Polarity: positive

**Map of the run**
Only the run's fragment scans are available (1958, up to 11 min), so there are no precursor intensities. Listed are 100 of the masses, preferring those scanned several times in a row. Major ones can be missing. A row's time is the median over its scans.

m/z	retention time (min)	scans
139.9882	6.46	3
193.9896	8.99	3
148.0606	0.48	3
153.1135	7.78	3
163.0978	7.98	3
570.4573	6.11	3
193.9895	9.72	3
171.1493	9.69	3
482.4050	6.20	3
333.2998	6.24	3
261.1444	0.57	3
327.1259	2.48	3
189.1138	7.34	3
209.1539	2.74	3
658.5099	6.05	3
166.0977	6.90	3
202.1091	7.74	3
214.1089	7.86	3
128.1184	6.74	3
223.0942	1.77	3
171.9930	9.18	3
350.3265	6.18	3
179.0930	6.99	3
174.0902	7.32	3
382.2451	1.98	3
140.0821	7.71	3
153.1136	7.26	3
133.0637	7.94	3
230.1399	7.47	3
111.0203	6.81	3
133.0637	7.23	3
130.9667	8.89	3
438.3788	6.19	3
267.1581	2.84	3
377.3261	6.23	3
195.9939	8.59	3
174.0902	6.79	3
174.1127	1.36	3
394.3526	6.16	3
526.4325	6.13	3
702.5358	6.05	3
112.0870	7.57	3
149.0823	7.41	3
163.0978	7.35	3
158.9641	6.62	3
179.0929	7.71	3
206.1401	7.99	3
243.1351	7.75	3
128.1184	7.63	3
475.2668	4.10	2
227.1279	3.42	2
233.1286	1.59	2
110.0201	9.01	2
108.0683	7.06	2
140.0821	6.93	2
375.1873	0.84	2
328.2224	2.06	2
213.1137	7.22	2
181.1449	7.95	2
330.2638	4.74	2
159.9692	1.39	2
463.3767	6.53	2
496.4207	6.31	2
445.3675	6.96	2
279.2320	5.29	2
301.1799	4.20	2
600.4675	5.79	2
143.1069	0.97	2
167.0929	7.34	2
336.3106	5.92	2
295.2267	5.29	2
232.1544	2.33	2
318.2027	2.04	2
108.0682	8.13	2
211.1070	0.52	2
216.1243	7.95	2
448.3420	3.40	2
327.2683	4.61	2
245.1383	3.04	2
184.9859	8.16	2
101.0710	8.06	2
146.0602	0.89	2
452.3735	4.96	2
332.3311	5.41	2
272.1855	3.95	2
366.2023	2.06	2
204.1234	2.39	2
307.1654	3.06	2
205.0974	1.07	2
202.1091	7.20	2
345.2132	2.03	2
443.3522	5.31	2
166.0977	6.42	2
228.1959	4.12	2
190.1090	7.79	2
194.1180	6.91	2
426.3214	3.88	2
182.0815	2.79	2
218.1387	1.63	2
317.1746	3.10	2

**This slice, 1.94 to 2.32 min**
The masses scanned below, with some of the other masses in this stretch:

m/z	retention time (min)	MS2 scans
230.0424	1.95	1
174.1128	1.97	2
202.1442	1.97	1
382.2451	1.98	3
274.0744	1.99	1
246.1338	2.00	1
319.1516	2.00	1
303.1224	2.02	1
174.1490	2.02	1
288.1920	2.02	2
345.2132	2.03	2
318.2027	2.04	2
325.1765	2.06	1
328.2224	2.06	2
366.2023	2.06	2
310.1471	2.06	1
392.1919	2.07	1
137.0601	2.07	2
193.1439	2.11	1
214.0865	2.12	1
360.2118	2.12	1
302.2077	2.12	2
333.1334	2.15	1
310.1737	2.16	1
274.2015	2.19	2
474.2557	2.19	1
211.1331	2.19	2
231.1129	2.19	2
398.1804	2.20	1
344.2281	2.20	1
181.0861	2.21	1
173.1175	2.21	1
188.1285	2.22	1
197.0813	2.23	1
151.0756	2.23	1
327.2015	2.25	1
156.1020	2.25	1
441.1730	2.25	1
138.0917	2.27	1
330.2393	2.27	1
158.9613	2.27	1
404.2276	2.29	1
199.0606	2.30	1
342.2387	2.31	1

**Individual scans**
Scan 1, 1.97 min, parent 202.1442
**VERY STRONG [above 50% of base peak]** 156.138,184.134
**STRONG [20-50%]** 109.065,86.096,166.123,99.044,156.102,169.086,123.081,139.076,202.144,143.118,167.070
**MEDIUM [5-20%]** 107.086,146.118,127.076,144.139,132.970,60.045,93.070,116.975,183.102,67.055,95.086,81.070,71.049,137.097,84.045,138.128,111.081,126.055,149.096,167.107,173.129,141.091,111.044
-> C10H20NO3+; most likely C10H19NO3 as [M+H]+. No structure assigned. Estimated probability 0.81.
Peaks:
- 202.144 = C10H20NO3+ (precursor)
- 184.134 = C10H18NO2+ loss of H2O
- 167.107 = C10H15O2+ loss of H2O + NH3
- 166.123 = C10H16NO+ loss of 2 H2O
- 156.138 = C9H18NO+ loss of CH2O2
- 156.102 = C8H14NO2+ loss of C2H6O
- 149.096 = C10H13O+ loss of 2 H2O + NH3
- 146.118 = C7H16NO2+ loss of C3H4O
- 144.139 = C8H18NO+ loss of C2H2O2
- 141.091 = C8H13O2+ loss of C2H7NO
- 139.076 = C8H11O2+
- 138.128 = C9H16N+ loss of CH2O2 + H2O
- 137.097 = C9H13O+
- 127.076 = C7H11O2+ loss of C3H9NO
- 123.081 = C8H11O+
- 111.081 = C7H11O+ loss of C3H9NO2
- 111.044 = C6H7O2+
- 109.065 = C7H9O+
- 107.086 = C8H11+
- 99.044 = C5H7O2+ loss of C5H13NO
- 95.086 = C7H11+ loss of C3H9NO3
- 93.070 = C7H9+
- 86.096 = C5H12N+ loss of C5H8O3
- 84.045 = C4H6NO+ loss of C6H14O2
- 81.070 = C6H9+ loss of C4H11NO3
- 71.049 = C4H7O+ loss of C6H13NO2
- 67.055 = C5H7+ loss of C5H13NO3
- 60.045 = C2H6NO+ loss of C8H14O2

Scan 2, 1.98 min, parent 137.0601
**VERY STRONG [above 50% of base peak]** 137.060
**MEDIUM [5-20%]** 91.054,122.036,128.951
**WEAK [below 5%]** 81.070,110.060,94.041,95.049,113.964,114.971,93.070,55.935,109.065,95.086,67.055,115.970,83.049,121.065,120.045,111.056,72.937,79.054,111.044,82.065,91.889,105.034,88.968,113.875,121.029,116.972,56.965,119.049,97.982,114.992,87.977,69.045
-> The ion is C8H9O2+. Estimated probability 0.98.
Peaks:
- 137.060 = C8H9O2+ (precursor)
- 122.036 = C7H6O2+•
- 121.029 = C7H5O2+ loss of CH4
- 119.049 = C8H7O+ loss of H2O
- 111.044 = C6H7O2+ loss of C2H2
- 109.065 = C7H9O+ loss of CO
- 105.034 = C7H5O+ loss of CH4O
- 95.049 = C6H7O+ loss of C2H2O
- 94.041 = C6H6O+•
- 93.070 = C7H9+ loss of CO2
- 91.054 = C7H7+ loss of CH2O2
- 83.049 = C5H7O+ loss of C3H2O
- 81.070 = C6H9+ loss of C2O2
- 79.054 = C6H7+ loss of C2H2O2
- 67.055 = C5H7+ loss of C3H2O2

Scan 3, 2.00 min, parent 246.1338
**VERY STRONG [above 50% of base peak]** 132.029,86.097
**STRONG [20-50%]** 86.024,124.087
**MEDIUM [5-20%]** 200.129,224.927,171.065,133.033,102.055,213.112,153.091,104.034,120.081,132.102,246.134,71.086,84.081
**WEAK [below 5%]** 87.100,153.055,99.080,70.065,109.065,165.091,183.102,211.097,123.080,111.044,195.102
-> C11H20NO5+; most likely C11H19NO5 as [M+H]+. No structure assigned. Estimated probability 0.95. Class: Carboxylic acids and derivatives.
Peaks:
- 246.134 = C11H20NO5+ (precursor)
- 200.129 = C10H18NO3+ loss of CH2O2
- 171.065 = C8H11O4+ loss of C3H9NO
- 165.091 = C10H13O2+
- 153.091 = C9H13O2+ loss of C2H7NO3
- 153.055 = C8H9O3+
- 132.102 = C6H14NO2+ loss of C5H6O3
- 132.029 = C4H6NO4+ loss of C7H14O
- 120.081 = C8H10N+
- 109.065 = C7H9O+ loss of C4H11NO4
- 104.034 = C3H6NO3+ loss of C8H14O2
- 102.055 = C4H8NO2+ loss of C7H12O3
- 99.080 = C6H11O+ loss of C5H9NO4
- 86.097 = C5H12N+ loss of C6H8O5
- 86.024 = C3H4NO2+ loss of C8H16O3
- 84.081 = C5H10N+ loss of C6H10O5
- 71.086 = C5H11+ loss of C6H9NO5
- 70.065 = C4H8N+ loss of C7H12O5
Candidates for C11H19NO5 [M+H]+, with the chance of each:
- CCCCCC(=O)CC(NCC(=O)O)C(=O)O (in silico), p=0.21
- not listed, p=0.79

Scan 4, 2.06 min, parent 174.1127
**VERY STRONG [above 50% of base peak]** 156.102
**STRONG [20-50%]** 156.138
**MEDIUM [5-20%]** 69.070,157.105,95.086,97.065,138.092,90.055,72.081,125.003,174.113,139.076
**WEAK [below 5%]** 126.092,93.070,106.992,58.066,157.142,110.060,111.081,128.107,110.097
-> C8H16NO3+; most likely C8H15NO3 as [M+H]+. No structure assigned. Estimated probability 0.94.
Peaks:
- 174.113 = C8H16NO3+ (precursor)
- 156.102 = C8H14NO2+ loss of H2O
- 139.076 = C8H11O2+ loss of H2O + NH3
- 138.092 = C8H12NO+ loss of 2 H2O
- 126.092 = C7H12NO+ loss of CH4O2
- 97.065 = C6H9O+ loss of C2H7NO2
- 95.086 = C7H11+ loss of CH5NO3
- 93.070 = C7H9+
- 90.055 = C3H8NO2+ loss of C5H8O
- 72.081 = C4H10N+ loss of C4H6O3
- 69.070 = C5H9+ loss of C3H7NO3

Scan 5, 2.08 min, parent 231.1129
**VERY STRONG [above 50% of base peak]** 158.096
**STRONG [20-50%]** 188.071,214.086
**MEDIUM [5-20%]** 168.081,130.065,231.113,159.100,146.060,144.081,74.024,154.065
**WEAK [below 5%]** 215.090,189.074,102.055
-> Putatively Tetrahydroharman-3-carboxylic acid (C13H14N2O2, [M+H]+): CC1NC(C(=O)O)Cc2c1[nH]c1ccccc21 A positional isomer or stereoisomer could give the same spectrum.
Peaks:
- 231.113 = C13H15N2O2+ (precursor)
- 214.086 = C13H12NO2+ loss of NH3
- 188.071 = C11H10NO2+ loss of C2H5N
- 168.081 = C12H10N+ loss of CH5NO2
- 158.096 = C11H12N+ loss of C2H3NO2
- 154.065 = C11H8N+ loss of C2H7NO2
- 146.060 = C9H8NO+ loss of C4H7NO
- 144.081 = C10H10N+ loss of C3H5NO2
- 130.065 = C9H8N+ indolylmethyl (quinolinium)
- 102.055 = C4H8NO2+ loss of C9H7N
- 74.024 = C2H4NO2+ loss of C11H11N

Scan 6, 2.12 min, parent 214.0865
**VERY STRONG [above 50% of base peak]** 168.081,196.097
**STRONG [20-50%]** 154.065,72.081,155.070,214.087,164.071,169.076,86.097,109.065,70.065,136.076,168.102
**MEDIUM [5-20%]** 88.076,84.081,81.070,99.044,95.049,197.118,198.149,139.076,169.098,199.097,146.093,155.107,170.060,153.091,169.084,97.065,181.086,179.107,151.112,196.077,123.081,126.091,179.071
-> Appears at about the same time as scan 5, and together they fit one molecule, C13H14N2O2, as [M+H]+ there and [M+H-NH3]+ here. That would make the ion C13H12NO2+.

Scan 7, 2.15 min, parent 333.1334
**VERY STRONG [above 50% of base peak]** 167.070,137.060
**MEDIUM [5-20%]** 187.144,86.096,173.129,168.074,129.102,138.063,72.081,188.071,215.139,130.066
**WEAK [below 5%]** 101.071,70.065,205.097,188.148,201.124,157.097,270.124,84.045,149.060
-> The ion at 167.070 would be the monomer if this is a proton-bound dimer. Fragments with one fitting formula: 173.129 C8H17N2O2+, 137.060 C8H9O2+, 130.066 C9H8N+, 129.102 C6H13N2O+, 86.096 C5H12N+, 72.081 C4H10N+. Commonly read as 86.096 (leucine or isoleucine immonium), though other structures fit. Formula candidates: C10H27N2O6P2+ 0.09. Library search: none.

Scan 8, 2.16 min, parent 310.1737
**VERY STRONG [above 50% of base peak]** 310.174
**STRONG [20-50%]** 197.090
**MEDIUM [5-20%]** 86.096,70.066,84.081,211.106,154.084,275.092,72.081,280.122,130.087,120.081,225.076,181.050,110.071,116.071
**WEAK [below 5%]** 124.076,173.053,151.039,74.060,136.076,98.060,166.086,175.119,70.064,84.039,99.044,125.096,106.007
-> C13H25N3NaO4+; most likely C13H25N3O4 as [M+Na]+. No structure assigned. A better scan would help confirm this. Estimated probability 0.87.
Peaks:
- 310.174 = C13H25N3NaO4+ (precursor)
- 211.106 = C8H16N2NaO3+ loss of C5H9NO
- 197.090 = C7H14N2NaO3+ loss of C6H11NO
- 173.053 = C4H10N2NaO4+ loss of C9H15N
- 166.086 = C9H12NO2+
- 154.084 = C6H13NNaO2+ loss of C7H12N2O2
- 151.039 = C8H7O3+
- 136.076 = C8H10NO+
- 130.087 = C6H12NO2+ loss of C7H13N2NaO2
- 125.096 = C8H13O+ loss of C5H12N3NaO3
- 124.076 = C7H10NO+ loss of C6H15N2NaO3
- 120.081 = C8H10N+
- 116.071 = C5H10NO2+ loss of C8H15N2NaO2
- 110.071 = C5H8N3+
- 99.044 = C5H7O2+
- 98.060 = C5H8NO+
- 86.096 = C5H12N+
- 84.081 = C5H10N+
- 74.060 = C3H8NO+
- 72.081 = C4H10N+
- 70.066 = C4H8N+

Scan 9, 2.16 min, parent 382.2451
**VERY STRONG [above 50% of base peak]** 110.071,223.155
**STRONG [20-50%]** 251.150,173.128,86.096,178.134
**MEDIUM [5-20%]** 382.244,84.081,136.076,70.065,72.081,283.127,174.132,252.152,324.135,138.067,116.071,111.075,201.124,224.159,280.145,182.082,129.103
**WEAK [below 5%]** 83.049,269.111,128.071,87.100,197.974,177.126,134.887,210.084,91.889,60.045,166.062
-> [M+H]+ of C18H31N5O4; a weak lead is CCC(C)C(NC(=O)C(Cc1cnc[nH]1)NC(=O)C(N)CC(C)C)C(=O)O or something close to it. Estimated probability 0.52. Class: Polypeptides.
Peaks:
- 382.244 = C18H32N5O4+ (precursor)
- 251.150 = C12H19N4O2+ loss of C6H13NO2
- 223.155 = C11H19N4O+ loss of C7H13NO3
- 201.124 = C9H17N2O3+ loss of C9H15N3O
- 182.082 = C9H12NO3+
- 178.134 = C10H16N3+
- 173.128 = C8H17N2O2+
- 138.067 = C6H8N3O+
- 136.076 = C8H10NO+
- 129.103 = C6H13N2O+
- 128.071 = C6H10NO2+
- 116.071 = C5H10NO2+
- 110.071 = C5H8N3+
- 86.096 = C5H12N+
- 84.081 = C5H10N+
- 83.049 = C5H7O+
- 72.081 = C4H10N+
- 70.065 = C4H8N+

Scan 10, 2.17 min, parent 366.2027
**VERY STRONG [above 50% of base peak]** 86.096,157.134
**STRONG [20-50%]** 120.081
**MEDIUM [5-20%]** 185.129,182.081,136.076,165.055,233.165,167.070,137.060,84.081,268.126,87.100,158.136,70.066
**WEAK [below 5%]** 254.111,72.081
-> C18H28N3O5+; most likely C18H27N3O5 as [M+H]+. No structure assigned. Estimated probability 0.98. Class: Polypeptides.
Peaks:
- 233.165 = C14H21N2O+ loss of C4H7NO4
- 185.129 = C9H17N2O2+ loss of C9H11NO3
- 182.081 = C9H12NO3+ loss of C9H16N2O2
- 167.070 = C9H11O3+ loss of C9H17N3O2
- 165.055 = C9H9O3+
- 157.134 = C8H17N2O+
- 137.060 = C8H9O2+
- 136.076 = C8H10NO+
- 120.081 = C8H10N+
- 86.096 = C5H12N+
- 84.081 = C5H10N+
- 70.066 = C4H8N+
Candidates for C18H27N3O5 [M+H]+, with the chance of each:
- Ile-Ala-Tyr, CCC(C)C(N)C(=O)NC(C)C(=O)NC(Cc1ccc(O)cc1)C(=O)O, p=0.17
- Ala-Ile-Tyr, CCC(C)C(NC(=O)C(C)N)C(=O)NC(Cc1ccc(O)cc1)C(=O)O, p=0.10
- Leu-Ala-Tyr, CC(C)CC(N)C(=O)NC(C)C(=O)NC(Cc1ccc(O)cc1)C(=O)O, p=0.06
- not listed, p=0.67

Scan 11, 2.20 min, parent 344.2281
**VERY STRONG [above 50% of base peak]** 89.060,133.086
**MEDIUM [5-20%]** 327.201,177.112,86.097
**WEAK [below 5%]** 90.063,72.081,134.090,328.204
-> heptaethylene glycol, OCCOCCOCCOCCOCCOCCOCCO; C14H30O8, [M+NH4]+. No standard was run. Estimated probability 0.96. Class: Organooxygen compounds.
Peaks:
- 327.201 = C14H31O8+ loss of NH3
- 177.112 = C8H17O4+ (*CCOCCOCCOCCO)
- 133.086 = C6H13O3+ (*CCOCCOCCO)
- 89.060 = C4H9O2+ (*CCOCCO)
Candidates for C14H30O8 [M+NH4]+, with the chance of each:
- heptaethylene glycol, OCCOCCOCCOCCOCCOCCOCCO, p=0.96
- not listed, p=0.04

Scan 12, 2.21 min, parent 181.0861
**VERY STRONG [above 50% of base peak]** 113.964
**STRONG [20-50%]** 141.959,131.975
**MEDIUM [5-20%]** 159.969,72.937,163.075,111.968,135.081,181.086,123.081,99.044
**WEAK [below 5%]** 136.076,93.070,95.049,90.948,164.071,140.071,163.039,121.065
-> The ion is C10H13O3+. A better scan would help confirm this. Much of the strong signal is not assigned to this ion.

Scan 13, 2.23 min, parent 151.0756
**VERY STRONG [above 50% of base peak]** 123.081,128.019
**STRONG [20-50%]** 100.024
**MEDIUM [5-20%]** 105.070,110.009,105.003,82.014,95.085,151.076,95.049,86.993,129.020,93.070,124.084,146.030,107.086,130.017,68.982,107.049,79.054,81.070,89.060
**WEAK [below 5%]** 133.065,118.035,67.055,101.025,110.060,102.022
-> The ion is C9H11O2+.

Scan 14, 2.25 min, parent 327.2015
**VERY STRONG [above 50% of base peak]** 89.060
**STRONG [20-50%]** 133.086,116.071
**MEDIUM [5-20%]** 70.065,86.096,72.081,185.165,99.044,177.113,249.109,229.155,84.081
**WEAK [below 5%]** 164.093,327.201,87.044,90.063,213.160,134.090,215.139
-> Elutes with scan 11, and together they fit one molecule, C14H30O8, as [M+NH4]+ there and [M+H]+ here. Going by this scan only: Fragments with one fitting formula: 133.086 C6H13O3+, 116.071 C5H10NO2+, 99.044 C5H7O2+, 89.060 C4H9O2+, 86.096 C5H12N+, 84.081 C5H10N+, 72.081 C4H10N+, 70.065 C4H8N+. Commonly read as 133.086 (polyethylene glycol unit), 89.060 (polyethylene glycol unit), 86.096 (leucine or isoleucine immonium), though other structures fit. Formula: undetermined. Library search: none.

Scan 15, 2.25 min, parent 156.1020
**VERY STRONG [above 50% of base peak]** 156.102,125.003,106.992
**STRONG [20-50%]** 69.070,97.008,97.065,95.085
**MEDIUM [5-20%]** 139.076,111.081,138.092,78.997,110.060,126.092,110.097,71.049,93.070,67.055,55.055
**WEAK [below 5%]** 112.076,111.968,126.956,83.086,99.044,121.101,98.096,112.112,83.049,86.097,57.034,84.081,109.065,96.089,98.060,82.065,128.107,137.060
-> C8H14NO2+; most likely C8H13NO2 as [M+H]+. No structure assigned.

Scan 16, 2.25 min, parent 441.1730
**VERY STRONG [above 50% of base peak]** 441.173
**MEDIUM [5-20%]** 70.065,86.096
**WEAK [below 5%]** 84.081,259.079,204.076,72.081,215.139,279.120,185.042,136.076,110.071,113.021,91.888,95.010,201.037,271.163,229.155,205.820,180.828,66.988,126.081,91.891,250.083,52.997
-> Precursor loses C6H10O5 to 279.120. Fragments with one fitting formula: 136.076 C8H10NO+, 110.071 C5H8N3+, 86.096 C5H12N+, 84.081 C5H10N+, 72.081 C4H10N+, 70.065 C4H8N+. Commonly read as 136.076 (tyrosine immonium), 110.071 (histidine immonium), 86.096 (leucine or isoleucine immonium), though other structures fit. Formula candidates: C17H25N6O8+ 0.17. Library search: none.

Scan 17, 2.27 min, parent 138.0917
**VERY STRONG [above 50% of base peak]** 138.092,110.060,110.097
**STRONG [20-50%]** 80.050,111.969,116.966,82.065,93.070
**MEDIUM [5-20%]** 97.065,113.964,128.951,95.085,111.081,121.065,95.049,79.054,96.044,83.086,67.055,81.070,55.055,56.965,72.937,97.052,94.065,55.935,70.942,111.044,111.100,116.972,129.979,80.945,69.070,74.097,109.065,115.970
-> Elutes with scan 15, and together they fit one molecule, C8H13NO2, as [M+H]+ there and [M+H-H2O]+ here. That would make the ion C8H12NO+.
Peaks:
- 138.092 = C8H12NO+ (precursor)
- 121.065 = C8H9O+ loss of NH3
- 111.081 = C7H11O+ loss of HCN
- 110.097 = C7H12N+ loss of CO
- 110.060 = C6H8NO+ loss of C2H4
- 109.065 = C7H9O+ loss of CH3N
- 97.065 = C6H9O+ loss of C2H3N
- 96.044 = C5H6NO+ loss of C3H6
- 95.085 = C7H11+ loss of HNCO
- 95.049 = C6H7O+ loss of C2H5N
- 94.065 = C6H8N+ loss of C2H4O
- 93.070 = C7H9+ loss of CH3NO
- 83.086 = C6H11+ loss of C2HNO
- 82.065 = C5H8N+ loss of C3H4O
- 81.070 = C6H9+ loss of C2H3NO
- 80.050 = C5H6N+ loss of C3H6O
- 79.054 = C6H7+ loss of C2H5NO
- 69.070 = C5H9+ loss of C3H3NO
- 67.055 = C5H7+ loss of C3H5NO
- 55.055 = C4H7+ loss of C4H5NO

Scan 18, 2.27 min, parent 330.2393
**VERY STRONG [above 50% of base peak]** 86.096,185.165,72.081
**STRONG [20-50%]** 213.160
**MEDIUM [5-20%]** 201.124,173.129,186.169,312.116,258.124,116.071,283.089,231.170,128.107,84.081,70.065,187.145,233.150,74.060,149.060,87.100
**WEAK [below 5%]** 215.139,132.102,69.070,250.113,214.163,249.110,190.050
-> C16H32N3O4+; most likely C16H31N3O4 as [M+H]+. No structure assigned. Estimated probability 0.96.
Peaks:
- 233.150 = C10H21N2O4+ loss of C6H11N
- 231.170 = C11H23N2O3+ loss of C5H9NO
- 215.139 = C10H19N2O3+ loss of C6H13NO
- 213.160 = C11H21N2O2+ loss of C5H11NO2
- 201.124 = C9H17N2O3+ loss of C7H15NO
- 187.145 = C9H19N2O2+ loss of C7H13NO2
- 185.165 = C10H21N2O+ loss of C6H11NO3
- 173.129 = C8H17N2O2+ loss of C8H15NO2
- 149.060 = C9H9O2+
- 132.102 = C6H14NO2+ loss of C10H18N2O2
- 128.107 = C7H14NO+
- 116.071 = C5H10NO2+
- 86.096 = C5H12N+
- 84.081 = C5H10N+
- 74.060 = C3H8NO+
- 72.081 = C4H10N+
- 70.065 = C4H8N+
Candidates for C16H31N3O4 [M+H]+, with the chance of each:
- Leu-Val-Val, CC(C)CC(N)C(=O)NC(C(=O)NC(C(=O)O)C(C)C)C(C)C, p=0.11
- Ile-Val-Val, CCC(C)C(N)C(=O)NC(C(=O)NC(C(=O)O)C(C)C)C(C)C, p=0.05
- Val-Ile-Val, CCC(C)C(NC(=O)C(N)C(C)C)C(=O)NC(C(=O)O)C(C)C, p=0.05
- Val-Leu-Val, CC(C)CC(NC(=O)C(N)C(C)C)C(=O)NC(C(=O)O)C(C)C, p=0.03
- not listed, p=0.76

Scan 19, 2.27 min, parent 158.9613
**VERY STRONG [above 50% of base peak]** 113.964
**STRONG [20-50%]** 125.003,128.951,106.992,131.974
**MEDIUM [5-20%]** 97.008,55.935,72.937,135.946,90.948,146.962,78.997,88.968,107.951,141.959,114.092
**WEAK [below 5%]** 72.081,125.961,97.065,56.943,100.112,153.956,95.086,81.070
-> Reads as salt cluster ion. Estimated probability 0.80.

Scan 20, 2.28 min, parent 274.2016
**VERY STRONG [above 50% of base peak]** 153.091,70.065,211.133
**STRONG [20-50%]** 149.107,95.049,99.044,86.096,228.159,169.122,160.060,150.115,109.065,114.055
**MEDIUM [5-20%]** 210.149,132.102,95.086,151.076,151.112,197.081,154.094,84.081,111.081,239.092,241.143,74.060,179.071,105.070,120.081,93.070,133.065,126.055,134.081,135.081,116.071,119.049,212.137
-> The ion is C14H28NO4+. Estimated probability 0.93. Class: Carboxylic acids and derivatives.
Peaks:
- 228.159 = C12H22NO3+ loss of C2H6O
- 211.133 = C12H19O3+
- 210.149 = C12H20NO2+
- 169.122 = C10H17O2+ loss of C4H11NO2
- 160.060 = C6H10NO4+ loss of C8H18
- 135.081 = C9H11O+
- 134.081 = C5H12NO3+ loss of C9H16O
- 133.065 = C9H9O+
- 132.102 = C6H14NO2+ loss of C8H14O2
- 126.055 = C6H8NO2+
- 120.081 = C8H10N+
- 119.049 = C8H7O+
- 116.071 = C5H10NO2+ loss of C9H18O2
- 114.055 = C5H8NO2+ loss of C9H20O2
- 111.081 = C7H11O+ loss of C7H17NO3
- 109.065 = C7H9O+
- 105.070 = C8H9+
- 99.044 = C5H7O2+ loss of C9H21NO2
- 95.086 = C7H11+ loss of C7H17NO4
- 95.049 = C6H7O+
- 93.070 = C7H9+
- 86.096 = C5H12N+ loss of C9H16O4
- 84.081 = C5H10N+ loss of C9H18O4
- 74.060 = C3H8NO+
- 70.065 = C4H8N+

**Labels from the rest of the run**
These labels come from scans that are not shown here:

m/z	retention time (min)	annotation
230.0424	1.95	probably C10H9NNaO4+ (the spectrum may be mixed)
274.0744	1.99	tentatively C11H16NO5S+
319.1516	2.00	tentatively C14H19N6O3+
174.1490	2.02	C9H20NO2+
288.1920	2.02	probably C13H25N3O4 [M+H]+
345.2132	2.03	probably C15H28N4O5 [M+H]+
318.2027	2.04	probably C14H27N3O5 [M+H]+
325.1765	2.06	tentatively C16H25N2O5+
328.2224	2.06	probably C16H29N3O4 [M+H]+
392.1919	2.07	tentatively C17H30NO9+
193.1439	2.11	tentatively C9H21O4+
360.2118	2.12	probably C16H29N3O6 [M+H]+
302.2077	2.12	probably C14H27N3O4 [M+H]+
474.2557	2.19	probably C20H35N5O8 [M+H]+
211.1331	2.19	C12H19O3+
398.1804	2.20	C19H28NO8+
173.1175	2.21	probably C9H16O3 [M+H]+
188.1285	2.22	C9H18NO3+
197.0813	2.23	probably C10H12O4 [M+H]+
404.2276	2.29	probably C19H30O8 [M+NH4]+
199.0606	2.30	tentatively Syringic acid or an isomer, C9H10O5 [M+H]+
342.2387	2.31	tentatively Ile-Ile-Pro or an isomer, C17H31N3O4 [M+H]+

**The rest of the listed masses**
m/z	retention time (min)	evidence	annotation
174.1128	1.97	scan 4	probably C8H15NO3 [M+H]+
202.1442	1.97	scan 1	probably C10H19NO3 [M+H]+
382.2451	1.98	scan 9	tentatively CCC(C)C(NC(=O)C(Cc1cnc[nH]1)NC(=O)C(N)CC(C)C)C(=O)O or an isomer, C18H31N5O4 [M+H]+
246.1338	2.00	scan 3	probably C11H19NO5 [M+H]+
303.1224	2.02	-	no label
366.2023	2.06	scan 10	probably C18H27N3O5 [M+H]+
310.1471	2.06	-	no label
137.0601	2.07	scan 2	C8H9O2+
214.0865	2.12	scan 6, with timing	probably [M+H-NH3]+ of the molecule that gives 231.1129 (putatively Tetrahydroharman-3-carboxylic acid)
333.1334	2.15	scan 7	no label
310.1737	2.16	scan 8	probably C13H25N3O4 [M+Na]+
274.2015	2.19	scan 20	C14H28NO4+
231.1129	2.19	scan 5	putatively Tetrahydroharman-3-carboxylic acid, C13H14N2O2 [M+H]+
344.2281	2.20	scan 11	heptaethylene glycol, C14H30O8 [M+NH4]+, usually a lab contaminant
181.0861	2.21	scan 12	probably C10H13O3+ (the spectrum may be mixed)
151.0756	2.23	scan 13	probably C9H11O2+
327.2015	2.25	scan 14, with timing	probably [M+H]+ of the molecule that gives 344.2281 (heptaethylene glycol), usually a lab contaminant
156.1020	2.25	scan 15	probably C8H13NO2 [M+H]+
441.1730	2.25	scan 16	no label
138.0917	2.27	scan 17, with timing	probably [M+H-H2O]+ of the molecule that gives 156.1020 (C8H13NO2)
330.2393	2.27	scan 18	probably C16H31N3O4 [M+H]+
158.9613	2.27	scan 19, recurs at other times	probably a salt cluster ion (perhaps background, or a peak's tail)

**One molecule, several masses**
- At 2.19 min, 2 masses probably come from one molecule, putatively Tetrahydroharman-3-carboxylic acid (C13H14N2O2): 231.1129 [M+H]+ and 214.0865 [M+H-NH3]+.
- At 2.20 min, 2 masses probably come from one molecule, heptaethylene glycol (C14H30O8), usually a lab contaminant: 344.2281 [M+NH4]+ and 327.2015 [M+H]+.
- At 2.25 min, 2 masses probably come from one molecule, C8H13NO2: 156.1020 [M+H]+ and 138.0917 [M+H-H2O]+.